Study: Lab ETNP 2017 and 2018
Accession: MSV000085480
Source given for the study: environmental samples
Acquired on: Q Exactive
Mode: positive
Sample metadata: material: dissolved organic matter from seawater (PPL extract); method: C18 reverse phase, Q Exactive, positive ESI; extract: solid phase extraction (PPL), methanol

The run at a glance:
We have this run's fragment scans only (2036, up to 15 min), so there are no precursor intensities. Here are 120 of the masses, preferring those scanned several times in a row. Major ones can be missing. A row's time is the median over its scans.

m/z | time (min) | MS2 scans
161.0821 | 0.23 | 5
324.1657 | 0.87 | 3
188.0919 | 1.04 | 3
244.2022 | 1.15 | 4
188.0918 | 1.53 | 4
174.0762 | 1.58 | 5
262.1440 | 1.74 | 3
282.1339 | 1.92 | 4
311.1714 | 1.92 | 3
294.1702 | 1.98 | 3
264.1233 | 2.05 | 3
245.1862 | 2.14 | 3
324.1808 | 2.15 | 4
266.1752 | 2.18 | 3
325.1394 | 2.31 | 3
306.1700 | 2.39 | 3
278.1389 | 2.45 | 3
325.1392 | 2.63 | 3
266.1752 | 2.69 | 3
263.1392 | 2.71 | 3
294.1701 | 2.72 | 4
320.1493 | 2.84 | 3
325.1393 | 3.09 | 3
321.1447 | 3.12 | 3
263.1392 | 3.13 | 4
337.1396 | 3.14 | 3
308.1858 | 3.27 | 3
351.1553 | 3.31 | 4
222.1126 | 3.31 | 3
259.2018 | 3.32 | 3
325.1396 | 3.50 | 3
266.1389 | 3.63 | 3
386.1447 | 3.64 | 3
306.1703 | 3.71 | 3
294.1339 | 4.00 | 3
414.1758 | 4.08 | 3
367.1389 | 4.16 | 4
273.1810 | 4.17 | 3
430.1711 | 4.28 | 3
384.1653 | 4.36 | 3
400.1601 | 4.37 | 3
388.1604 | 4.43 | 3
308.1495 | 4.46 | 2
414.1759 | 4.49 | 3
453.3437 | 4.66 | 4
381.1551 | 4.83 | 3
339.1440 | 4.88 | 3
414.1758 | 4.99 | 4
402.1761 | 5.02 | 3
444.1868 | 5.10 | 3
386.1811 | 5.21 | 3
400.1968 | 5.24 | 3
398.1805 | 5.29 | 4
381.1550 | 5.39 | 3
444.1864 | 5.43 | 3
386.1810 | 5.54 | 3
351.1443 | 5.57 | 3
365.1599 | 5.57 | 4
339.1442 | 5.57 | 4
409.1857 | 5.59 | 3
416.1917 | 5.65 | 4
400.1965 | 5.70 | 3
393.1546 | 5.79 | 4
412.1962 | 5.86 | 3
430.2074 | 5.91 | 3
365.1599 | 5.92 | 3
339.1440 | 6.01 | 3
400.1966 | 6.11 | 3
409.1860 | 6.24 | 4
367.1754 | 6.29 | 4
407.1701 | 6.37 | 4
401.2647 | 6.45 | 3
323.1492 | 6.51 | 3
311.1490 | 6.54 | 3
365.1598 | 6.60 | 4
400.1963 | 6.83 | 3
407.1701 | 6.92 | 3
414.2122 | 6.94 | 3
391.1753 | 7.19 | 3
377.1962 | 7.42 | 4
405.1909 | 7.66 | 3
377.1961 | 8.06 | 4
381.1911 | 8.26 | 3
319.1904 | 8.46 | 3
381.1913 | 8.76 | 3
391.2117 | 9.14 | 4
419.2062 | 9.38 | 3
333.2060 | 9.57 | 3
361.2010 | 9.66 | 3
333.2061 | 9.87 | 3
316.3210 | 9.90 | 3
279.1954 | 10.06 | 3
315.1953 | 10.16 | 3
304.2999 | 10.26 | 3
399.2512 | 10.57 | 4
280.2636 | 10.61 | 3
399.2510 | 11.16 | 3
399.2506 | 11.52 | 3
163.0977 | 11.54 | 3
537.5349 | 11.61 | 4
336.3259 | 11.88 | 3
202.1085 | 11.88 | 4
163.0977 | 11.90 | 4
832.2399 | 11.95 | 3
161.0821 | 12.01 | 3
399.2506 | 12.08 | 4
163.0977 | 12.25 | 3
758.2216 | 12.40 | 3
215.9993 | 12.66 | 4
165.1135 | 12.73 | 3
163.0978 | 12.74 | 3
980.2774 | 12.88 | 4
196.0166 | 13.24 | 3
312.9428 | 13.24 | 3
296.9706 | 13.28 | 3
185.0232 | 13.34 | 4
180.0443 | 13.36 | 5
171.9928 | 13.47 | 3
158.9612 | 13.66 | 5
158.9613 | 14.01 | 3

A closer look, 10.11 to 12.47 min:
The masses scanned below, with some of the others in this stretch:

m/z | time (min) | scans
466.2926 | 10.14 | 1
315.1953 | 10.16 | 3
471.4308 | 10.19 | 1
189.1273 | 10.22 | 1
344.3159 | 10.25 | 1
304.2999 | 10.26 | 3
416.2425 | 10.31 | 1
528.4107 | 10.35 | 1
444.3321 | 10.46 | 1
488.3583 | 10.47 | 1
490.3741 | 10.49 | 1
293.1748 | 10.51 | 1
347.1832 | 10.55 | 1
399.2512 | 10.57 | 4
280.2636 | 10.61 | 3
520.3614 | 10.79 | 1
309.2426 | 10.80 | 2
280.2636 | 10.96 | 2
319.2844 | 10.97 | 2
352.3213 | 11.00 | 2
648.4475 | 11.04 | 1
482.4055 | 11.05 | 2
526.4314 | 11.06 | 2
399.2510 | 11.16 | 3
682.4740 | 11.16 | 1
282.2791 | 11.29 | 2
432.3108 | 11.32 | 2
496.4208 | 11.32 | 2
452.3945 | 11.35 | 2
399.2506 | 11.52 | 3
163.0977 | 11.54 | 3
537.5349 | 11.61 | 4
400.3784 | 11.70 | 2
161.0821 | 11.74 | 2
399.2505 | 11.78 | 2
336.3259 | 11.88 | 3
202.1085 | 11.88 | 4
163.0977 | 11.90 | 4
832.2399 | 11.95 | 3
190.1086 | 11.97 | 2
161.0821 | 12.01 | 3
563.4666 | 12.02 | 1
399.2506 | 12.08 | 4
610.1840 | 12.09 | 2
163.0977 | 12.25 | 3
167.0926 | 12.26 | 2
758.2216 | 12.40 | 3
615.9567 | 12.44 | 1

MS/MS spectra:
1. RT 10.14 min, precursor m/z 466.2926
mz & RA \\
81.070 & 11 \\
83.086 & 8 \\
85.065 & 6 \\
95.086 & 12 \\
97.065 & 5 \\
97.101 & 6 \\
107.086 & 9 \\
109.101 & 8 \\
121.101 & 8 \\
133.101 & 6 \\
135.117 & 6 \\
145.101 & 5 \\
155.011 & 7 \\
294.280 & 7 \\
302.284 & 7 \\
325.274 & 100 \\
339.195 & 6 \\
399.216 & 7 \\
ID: Fragments are those of a lysophosphatidylethanolamine. Mass fits LPE 17:1, C22H44NO7P, as [M+H]+.
Annotated peaks: m/z 81.070 C6H9+; m/z 83.086 C6H11+; m/z 85.065 C5H9O+; m/z 95.086 C7H11+; m/z 97.065 C6H9O+; m/z 97.101 C7H13+; m/z 107.086 C8H11+; m/z 109.101 C8H13+; m/z 121.101 C9H13+; m/z 133.101 C10H13+; m/z 135.117 C10H15+; m/z 145.101 C11H13+; m/z 155.011 C3H8O5P+; m/z 294.280 C19H36NO+; m/z 302.284 C21H36N+; m/z 325.274 C20H37O3+

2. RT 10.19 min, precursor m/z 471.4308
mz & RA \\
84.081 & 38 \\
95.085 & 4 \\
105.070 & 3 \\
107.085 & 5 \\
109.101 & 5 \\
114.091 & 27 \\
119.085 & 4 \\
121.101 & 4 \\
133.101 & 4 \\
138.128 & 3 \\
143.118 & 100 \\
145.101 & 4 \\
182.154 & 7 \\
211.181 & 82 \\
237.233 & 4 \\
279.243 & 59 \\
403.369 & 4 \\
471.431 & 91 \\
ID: Ion C31H55N2O+, likely [M+H]+ of C31H54N2O; structure open. Confidence 0.94.
Annotated peaks: m/z 84.081 C5H10N+; m/z 95.085 C7H11+; m/z 107.085 C8H11+; m/z 109.101 C8H13+; m/z 114.091 C6H12NO+; m/z 143.118 C7H15N2O+; m/z 182.154 C11H20NO+; m/z 211.181 C12H23N2O+; m/z 279.243 C17H31N2O+; m/z 403.369 C26H47N2O+; m/z 471.431 C31H55N2O+ (precursor)

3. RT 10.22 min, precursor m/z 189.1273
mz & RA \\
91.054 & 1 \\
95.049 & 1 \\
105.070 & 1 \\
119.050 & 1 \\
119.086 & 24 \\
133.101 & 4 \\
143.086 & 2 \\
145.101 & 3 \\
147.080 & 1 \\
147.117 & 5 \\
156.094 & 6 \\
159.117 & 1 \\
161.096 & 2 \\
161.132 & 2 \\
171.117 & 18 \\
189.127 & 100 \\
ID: Ion C13H17O+, likely [M+H]+ of C13H16O; structure open. Confidence 0.96.
Annotated peaks: m/z 105.070 C8H9+; m/z 119.086 C9H11+; m/z 133.101 C10H13+; m/z 143.086 C11H11+; m/z 145.101 C11H13+; m/z 147.080 C10H11O+; m/z 147.117 C11H15+; m/z 156.094 C12H12+•; m/z 159.117 C12H15+; m/z 161.096 C11H13O+; m/z 161.132 C12H17+; m/z 171.117 C13H15+; m/z 189.127 C13H17O+ (precursor)

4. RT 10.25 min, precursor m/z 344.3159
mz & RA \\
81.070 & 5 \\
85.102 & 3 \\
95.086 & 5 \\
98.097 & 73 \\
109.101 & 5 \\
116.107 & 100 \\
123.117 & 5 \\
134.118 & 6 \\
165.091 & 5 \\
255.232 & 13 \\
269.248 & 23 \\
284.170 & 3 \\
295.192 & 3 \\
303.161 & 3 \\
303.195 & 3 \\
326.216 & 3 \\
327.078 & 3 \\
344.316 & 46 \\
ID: Ion C20H42NO3+, likely [M+H]+ of C20H41NO3; structure open. Confidence 0.96.
Annotated peaks: m/z 81.070 C6H9+; m/z 95.086 C7H11+; m/z 98.097 C6H12N+; m/z 109.101 C8H13+; m/z 116.107 C6H14NO+; m/z 123.117 C9H15+; m/z 134.118 C6H16NO2+; m/z 255.232 C16H31O2+; m/z 269.248 C17H33O2+; m/z 344.316 C20H42NO3+ (precursor)
Possible structures for C20H41NO3 [M+H]+ (probability): N,N-bis(2-hydroxypropyl)tetradecanamide, CCCCCCCCCCCCCC(=O)N(CC(C)O)CC(C)O, p=0.26; none of these, p=0.74

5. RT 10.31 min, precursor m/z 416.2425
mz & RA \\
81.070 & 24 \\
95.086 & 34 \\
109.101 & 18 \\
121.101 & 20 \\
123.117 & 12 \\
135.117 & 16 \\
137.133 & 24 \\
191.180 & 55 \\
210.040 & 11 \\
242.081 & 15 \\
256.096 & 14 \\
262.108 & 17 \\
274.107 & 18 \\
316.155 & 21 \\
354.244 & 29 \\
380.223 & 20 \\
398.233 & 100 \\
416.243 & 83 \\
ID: Composition C24H34NO5+; not identified further. Confidence 0.99.
Annotated peaks: m/z 81.070 C6H9+; m/z 95.086 C7H11+; m/z 109.101 C8H13+; m/z 121.101 C9H13+; m/z 123.117 C9H15+; m/z 135.117 C10H15+; m/z 137.133 C10H17+; m/z 191.180 C14H23+; m/z 210.040 C9H8NO5+; m/z 242.081 C14H12NO3+; m/z 262.108 C14H16NO4+; m/z 274.107 C15H16NO4+; m/z 316.155 C18H22NO4+; m/z 380.223 C24H30NO3+; m/z 398.233 C24H32NO4+; m/z 416.243 C24H34NO5+ (precursor)

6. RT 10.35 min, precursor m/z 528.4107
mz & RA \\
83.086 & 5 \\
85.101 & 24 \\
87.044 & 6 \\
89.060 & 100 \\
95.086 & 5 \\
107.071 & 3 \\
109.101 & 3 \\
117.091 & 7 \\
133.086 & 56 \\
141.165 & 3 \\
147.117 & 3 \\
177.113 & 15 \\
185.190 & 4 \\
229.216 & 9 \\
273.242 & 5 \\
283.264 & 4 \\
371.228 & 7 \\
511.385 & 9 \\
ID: Ion C26H58NO9+, likely [M+NH4]+ of C26H54O9; structure open. Confidence 0.99.
Annotated peaks: m/z 83.086 C6H11+; m/z 85.101 C6H13+; m/z 87.044 C4H7O2+; m/z 89.060 C4H9O2+; m/z 95.086 C7H11+; m/z 117.091 C6H13O2+; m/z 133.086 C6H13O3+; m/z 177.113 C8H17O4+; m/z 229.216 C14H29O2+; m/z 371.228 C16H35O9+; m/z 511.385 C26H55O9+
Possible structures for C26H54O9 [M+NH4]+ (probability): CCCCCCCCCCOCCOCCOCCOCCOCCOCCOCCOCCO, p=0.46; CC(C)CCCCCCCOCCOCCOCCOCCOCCOCCOCCOCCO, p=0.05; none of these, p=0.49

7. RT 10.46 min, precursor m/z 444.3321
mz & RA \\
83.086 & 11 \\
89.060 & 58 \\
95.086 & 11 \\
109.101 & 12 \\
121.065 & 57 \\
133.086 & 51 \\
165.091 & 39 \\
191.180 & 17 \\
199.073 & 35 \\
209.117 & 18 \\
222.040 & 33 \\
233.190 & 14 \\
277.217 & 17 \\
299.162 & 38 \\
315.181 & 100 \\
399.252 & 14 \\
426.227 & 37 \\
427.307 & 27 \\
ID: Ion C24H46NO6+, likely [M+NH4]+ of C24H42O6; structure open. Confidence 0.91.
Annotated peaks: m/z 83.086 C6H11+; m/z 95.086 C7H11+; m/z 109.101 C8H13+; m/z 121.065 C8H9O+; m/z 165.091 C10H13O2+; m/z 191.180 C14H23+; m/z 209.117 C12H17O3+; m/z 233.190 C16H25O+; m/z 315.181 C16H27O6+; m/z 427.307 C24H43O6+
Possible structures for C24H42O6 [M+NH4]+ (probability): CC(C)(C)CC(C)(C)c1ccc(OCCOCCOCCOCCOCCO)cc1, p=0.55; none of these, p=0.45

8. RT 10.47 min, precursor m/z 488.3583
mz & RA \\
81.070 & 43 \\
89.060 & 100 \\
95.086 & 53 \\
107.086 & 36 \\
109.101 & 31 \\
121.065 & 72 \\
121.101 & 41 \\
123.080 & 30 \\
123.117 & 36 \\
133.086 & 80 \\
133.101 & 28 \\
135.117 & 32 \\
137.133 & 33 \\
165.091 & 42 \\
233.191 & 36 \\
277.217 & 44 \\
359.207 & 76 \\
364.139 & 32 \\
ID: Composition C26H50NO7+; not identified further. Confidence 1.00.
Annotated peaks: m/z 81.070 C6H9+; m/z 95.086 C7H11+; m/z 107.086 C8H11+; m/z 109.101 C8H13+; m/z 121.065 C8H9O+; m/z 121.101 C9H13+; m/z 123.080 C8H11O+; m/z 123.117 C9H15+; m/z 133.101 C10H13+; m/z 135.117 C10H15+; m/z 137.133 C10H17+; m/z 165.091 C10H13O2+; m/z 233.191 C16H25O+; m/z 359.207 C18H31O7+

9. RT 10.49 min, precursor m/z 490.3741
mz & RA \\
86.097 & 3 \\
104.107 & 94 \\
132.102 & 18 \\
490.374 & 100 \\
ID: Composition C26H52NO7+; not identified further. Confidence 0.99.
Annotated peaks: m/z 104.107 C5H14NO+; m/z 132.102 C6H14NO2+; m/z 490.374 C26H52NO7+ (precursor)

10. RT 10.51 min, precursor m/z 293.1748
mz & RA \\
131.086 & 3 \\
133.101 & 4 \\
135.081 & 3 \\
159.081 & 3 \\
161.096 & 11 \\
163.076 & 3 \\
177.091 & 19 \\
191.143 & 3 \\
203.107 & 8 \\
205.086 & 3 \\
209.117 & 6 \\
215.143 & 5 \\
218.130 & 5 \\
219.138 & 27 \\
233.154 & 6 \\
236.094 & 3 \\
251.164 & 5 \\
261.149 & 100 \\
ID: Ion C17H25O4+, likely [M+H]+ of C17H24O4; structure open. Confidence 0.85.
Annotated peaks: m/z 133.101 C10H13+; m/z 161.096 C11H13O+; m/z 177.091 C11H13O2+; m/z 203.107 C13H15O2+; m/z 209.117 C12H17O3+; m/z 215.143 C15H19O+; m/z 219.138 C14H19O2+; m/z 233.154 C15H21O2+; m/z 251.164 C15H23O3+; m/z 261.149 C16H21O3+

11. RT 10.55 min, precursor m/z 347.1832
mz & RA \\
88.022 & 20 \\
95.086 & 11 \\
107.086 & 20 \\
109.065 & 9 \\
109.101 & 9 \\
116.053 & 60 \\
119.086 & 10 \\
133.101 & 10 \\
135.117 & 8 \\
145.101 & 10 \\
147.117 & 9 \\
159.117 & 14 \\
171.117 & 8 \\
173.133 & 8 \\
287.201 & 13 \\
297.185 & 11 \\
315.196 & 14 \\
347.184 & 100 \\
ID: Low-mass fragments fit 173.133 C13H17+, 171.117 C13H15+, 159.117 C12H15+, 147.117 C11H15+, 145.101 C11H13+, 135.117 C10H15+, 133.101 C10H13+, 119.086 C9H11+, 109.101 C8H13+, 109.065 C7H9O+, 107.086 C8H11+, 95.086 C7H11+. No formula scored well. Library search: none.

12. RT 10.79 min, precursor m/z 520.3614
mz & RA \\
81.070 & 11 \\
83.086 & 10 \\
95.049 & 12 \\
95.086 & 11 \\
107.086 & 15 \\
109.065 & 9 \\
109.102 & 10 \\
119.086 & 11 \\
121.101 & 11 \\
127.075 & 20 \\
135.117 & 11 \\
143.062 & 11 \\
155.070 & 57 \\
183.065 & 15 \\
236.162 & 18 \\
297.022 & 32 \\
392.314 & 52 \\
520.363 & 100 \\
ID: Low-mass fragments fit 155.070 C8H11O3+, 135.117 C10H15+, 127.075 C7H11O2+, 121.101 C9H13+, 119.086 C9H11+, 109.102 C8H13+, 109.065 C7H9O+, 107.086 C8H11+, 95.086 C7H11+, 95.049 C6H7O+, 83.086 C6H11+, 81.070 C6H9+. No formula scored well. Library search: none.

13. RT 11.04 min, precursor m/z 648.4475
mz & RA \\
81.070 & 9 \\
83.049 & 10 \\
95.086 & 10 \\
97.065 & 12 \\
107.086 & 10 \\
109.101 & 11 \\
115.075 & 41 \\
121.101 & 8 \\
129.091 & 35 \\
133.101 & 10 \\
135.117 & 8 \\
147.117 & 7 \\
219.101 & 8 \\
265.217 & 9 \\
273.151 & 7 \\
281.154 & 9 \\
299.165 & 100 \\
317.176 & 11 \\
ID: Tentative composition C37H62NO8+. Confidence 0.57.
Annotated peaks: m/z 81.070 C6H9+; m/z 83.049 C5H7O+; m/z 95.086 C7H11+; m/z 97.065 C6H9O+; m/z 107.086 C8H11+; m/z 109.101 C8H13+; m/z 115.075 C6H11O2+; m/z 121.101 C9H13+; m/z 129.091 C7H13O2+; m/z 133.101 C10H13+; m/z 135.117 C10H15+; m/z 147.117 C11H15+; m/z 219.101 C13H15O3+; m/z 265.217 C17H29O2+; m/z 281.154 C19H21O2+; m/z 299.165 C19H23O3+

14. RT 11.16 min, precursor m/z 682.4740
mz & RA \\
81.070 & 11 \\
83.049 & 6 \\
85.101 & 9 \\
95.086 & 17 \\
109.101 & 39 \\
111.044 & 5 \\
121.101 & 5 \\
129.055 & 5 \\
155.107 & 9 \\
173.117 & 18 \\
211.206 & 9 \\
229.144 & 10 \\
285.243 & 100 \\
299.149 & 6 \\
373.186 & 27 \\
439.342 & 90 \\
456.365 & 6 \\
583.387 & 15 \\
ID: Low-mass fragments fit 173.117 C9H17O3+, 155.107 C9H15O2+, 129.055 C6H9O3+, 121.101 C9H13+, 111.044 C6H7O2+, 109.101 C8H13+, 95.086 C7H11+, 85.101 C6H13+, 83.049 C5H7O+, 81.070 C6H9+. No formula scored well. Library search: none.

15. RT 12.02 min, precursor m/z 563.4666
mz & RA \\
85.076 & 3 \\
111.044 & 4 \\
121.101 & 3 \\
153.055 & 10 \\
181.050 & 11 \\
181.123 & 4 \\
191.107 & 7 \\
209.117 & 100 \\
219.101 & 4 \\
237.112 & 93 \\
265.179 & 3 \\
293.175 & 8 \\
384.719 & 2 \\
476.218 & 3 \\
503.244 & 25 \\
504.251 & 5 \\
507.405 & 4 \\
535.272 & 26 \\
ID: Tentative composition C35H63O5+. Confidence 0.53.
Annotated peaks: m/z 153.055 C8H9O3+; m/z 181.050 C9H9O4+; m/z 191.107 C12H15O2+; m/z 209.117 C12H17O3+; m/z 237.112 C13H17O4+; m/z 293.175 C17H25O4+

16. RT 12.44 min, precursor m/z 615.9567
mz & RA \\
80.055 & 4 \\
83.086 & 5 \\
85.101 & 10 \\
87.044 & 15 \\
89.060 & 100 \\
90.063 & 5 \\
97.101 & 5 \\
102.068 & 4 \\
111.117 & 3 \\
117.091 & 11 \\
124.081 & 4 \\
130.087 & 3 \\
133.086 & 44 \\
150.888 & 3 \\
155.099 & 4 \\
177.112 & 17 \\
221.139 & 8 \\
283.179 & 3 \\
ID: Low-mass fragments fit 133.086 C6H13O3+, 117.091 C6H13O2+, 89.060 C4H9O2+, 87.044 C4H7O2+, 85.101 C6H13+. Commonly read as 133.086 (polyethylene glycol unit), 89.060 (polyethylene glycol unit), though other structures fit. No formula scored well. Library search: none.

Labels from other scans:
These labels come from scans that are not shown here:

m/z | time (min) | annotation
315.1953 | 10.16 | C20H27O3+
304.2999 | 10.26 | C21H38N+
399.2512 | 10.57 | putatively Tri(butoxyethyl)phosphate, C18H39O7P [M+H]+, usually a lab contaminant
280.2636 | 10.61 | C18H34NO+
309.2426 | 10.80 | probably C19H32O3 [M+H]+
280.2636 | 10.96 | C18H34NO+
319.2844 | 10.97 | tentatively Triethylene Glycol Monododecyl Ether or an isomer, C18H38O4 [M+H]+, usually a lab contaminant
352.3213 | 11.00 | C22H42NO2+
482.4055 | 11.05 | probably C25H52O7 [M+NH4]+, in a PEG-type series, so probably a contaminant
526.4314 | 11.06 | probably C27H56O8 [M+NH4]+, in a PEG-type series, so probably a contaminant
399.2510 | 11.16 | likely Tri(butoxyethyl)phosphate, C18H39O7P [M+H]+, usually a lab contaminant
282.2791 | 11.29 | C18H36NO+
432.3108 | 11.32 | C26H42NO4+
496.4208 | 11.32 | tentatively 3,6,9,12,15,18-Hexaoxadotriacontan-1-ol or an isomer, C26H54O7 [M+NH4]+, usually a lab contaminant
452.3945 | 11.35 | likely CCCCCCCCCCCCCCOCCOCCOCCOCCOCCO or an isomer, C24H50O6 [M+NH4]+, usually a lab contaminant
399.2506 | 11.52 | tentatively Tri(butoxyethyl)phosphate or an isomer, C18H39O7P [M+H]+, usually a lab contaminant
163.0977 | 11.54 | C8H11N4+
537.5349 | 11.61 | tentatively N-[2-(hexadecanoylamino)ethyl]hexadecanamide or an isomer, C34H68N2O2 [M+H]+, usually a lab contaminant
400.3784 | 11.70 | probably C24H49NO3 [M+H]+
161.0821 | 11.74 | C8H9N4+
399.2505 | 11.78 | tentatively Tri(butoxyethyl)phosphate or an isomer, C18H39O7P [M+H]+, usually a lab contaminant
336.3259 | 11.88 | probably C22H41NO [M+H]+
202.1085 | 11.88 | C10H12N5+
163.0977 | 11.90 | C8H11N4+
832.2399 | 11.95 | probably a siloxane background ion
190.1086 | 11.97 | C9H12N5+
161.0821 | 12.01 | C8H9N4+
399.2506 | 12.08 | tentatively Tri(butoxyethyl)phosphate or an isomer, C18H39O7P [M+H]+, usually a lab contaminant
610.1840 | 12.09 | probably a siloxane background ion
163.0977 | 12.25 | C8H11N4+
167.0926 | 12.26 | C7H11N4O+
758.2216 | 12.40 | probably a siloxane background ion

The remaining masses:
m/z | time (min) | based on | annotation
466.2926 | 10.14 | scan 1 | LPE 17:1, C22H44NO7P [M+H]+
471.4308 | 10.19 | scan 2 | probably C31H54N2O [M+H]+
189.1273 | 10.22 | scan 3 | probably C13H16O [M+H]+
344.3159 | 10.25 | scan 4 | probably C20H41NO3 [M+H]+
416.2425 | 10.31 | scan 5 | C24H34NO5+
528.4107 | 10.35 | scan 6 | probably C26H54O9 [M+NH4]+
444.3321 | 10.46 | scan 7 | probably C24H42O6 [M+NH4]+, in a PEG-type series, so probably a contaminant
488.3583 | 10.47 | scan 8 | C26H50NO7+, in a PEG-type series, so probably a contaminant
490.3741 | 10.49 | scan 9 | C26H52NO7+
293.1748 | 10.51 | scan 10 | probably C17H24O4 [M+H]+
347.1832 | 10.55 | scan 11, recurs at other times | no label (perhaps background, or a peak's tail)
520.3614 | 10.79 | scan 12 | no label
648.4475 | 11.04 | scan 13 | tentatively C37H62NO8+
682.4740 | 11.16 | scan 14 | no label
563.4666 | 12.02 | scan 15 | tentatively C35H63O5+
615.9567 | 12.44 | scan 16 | no label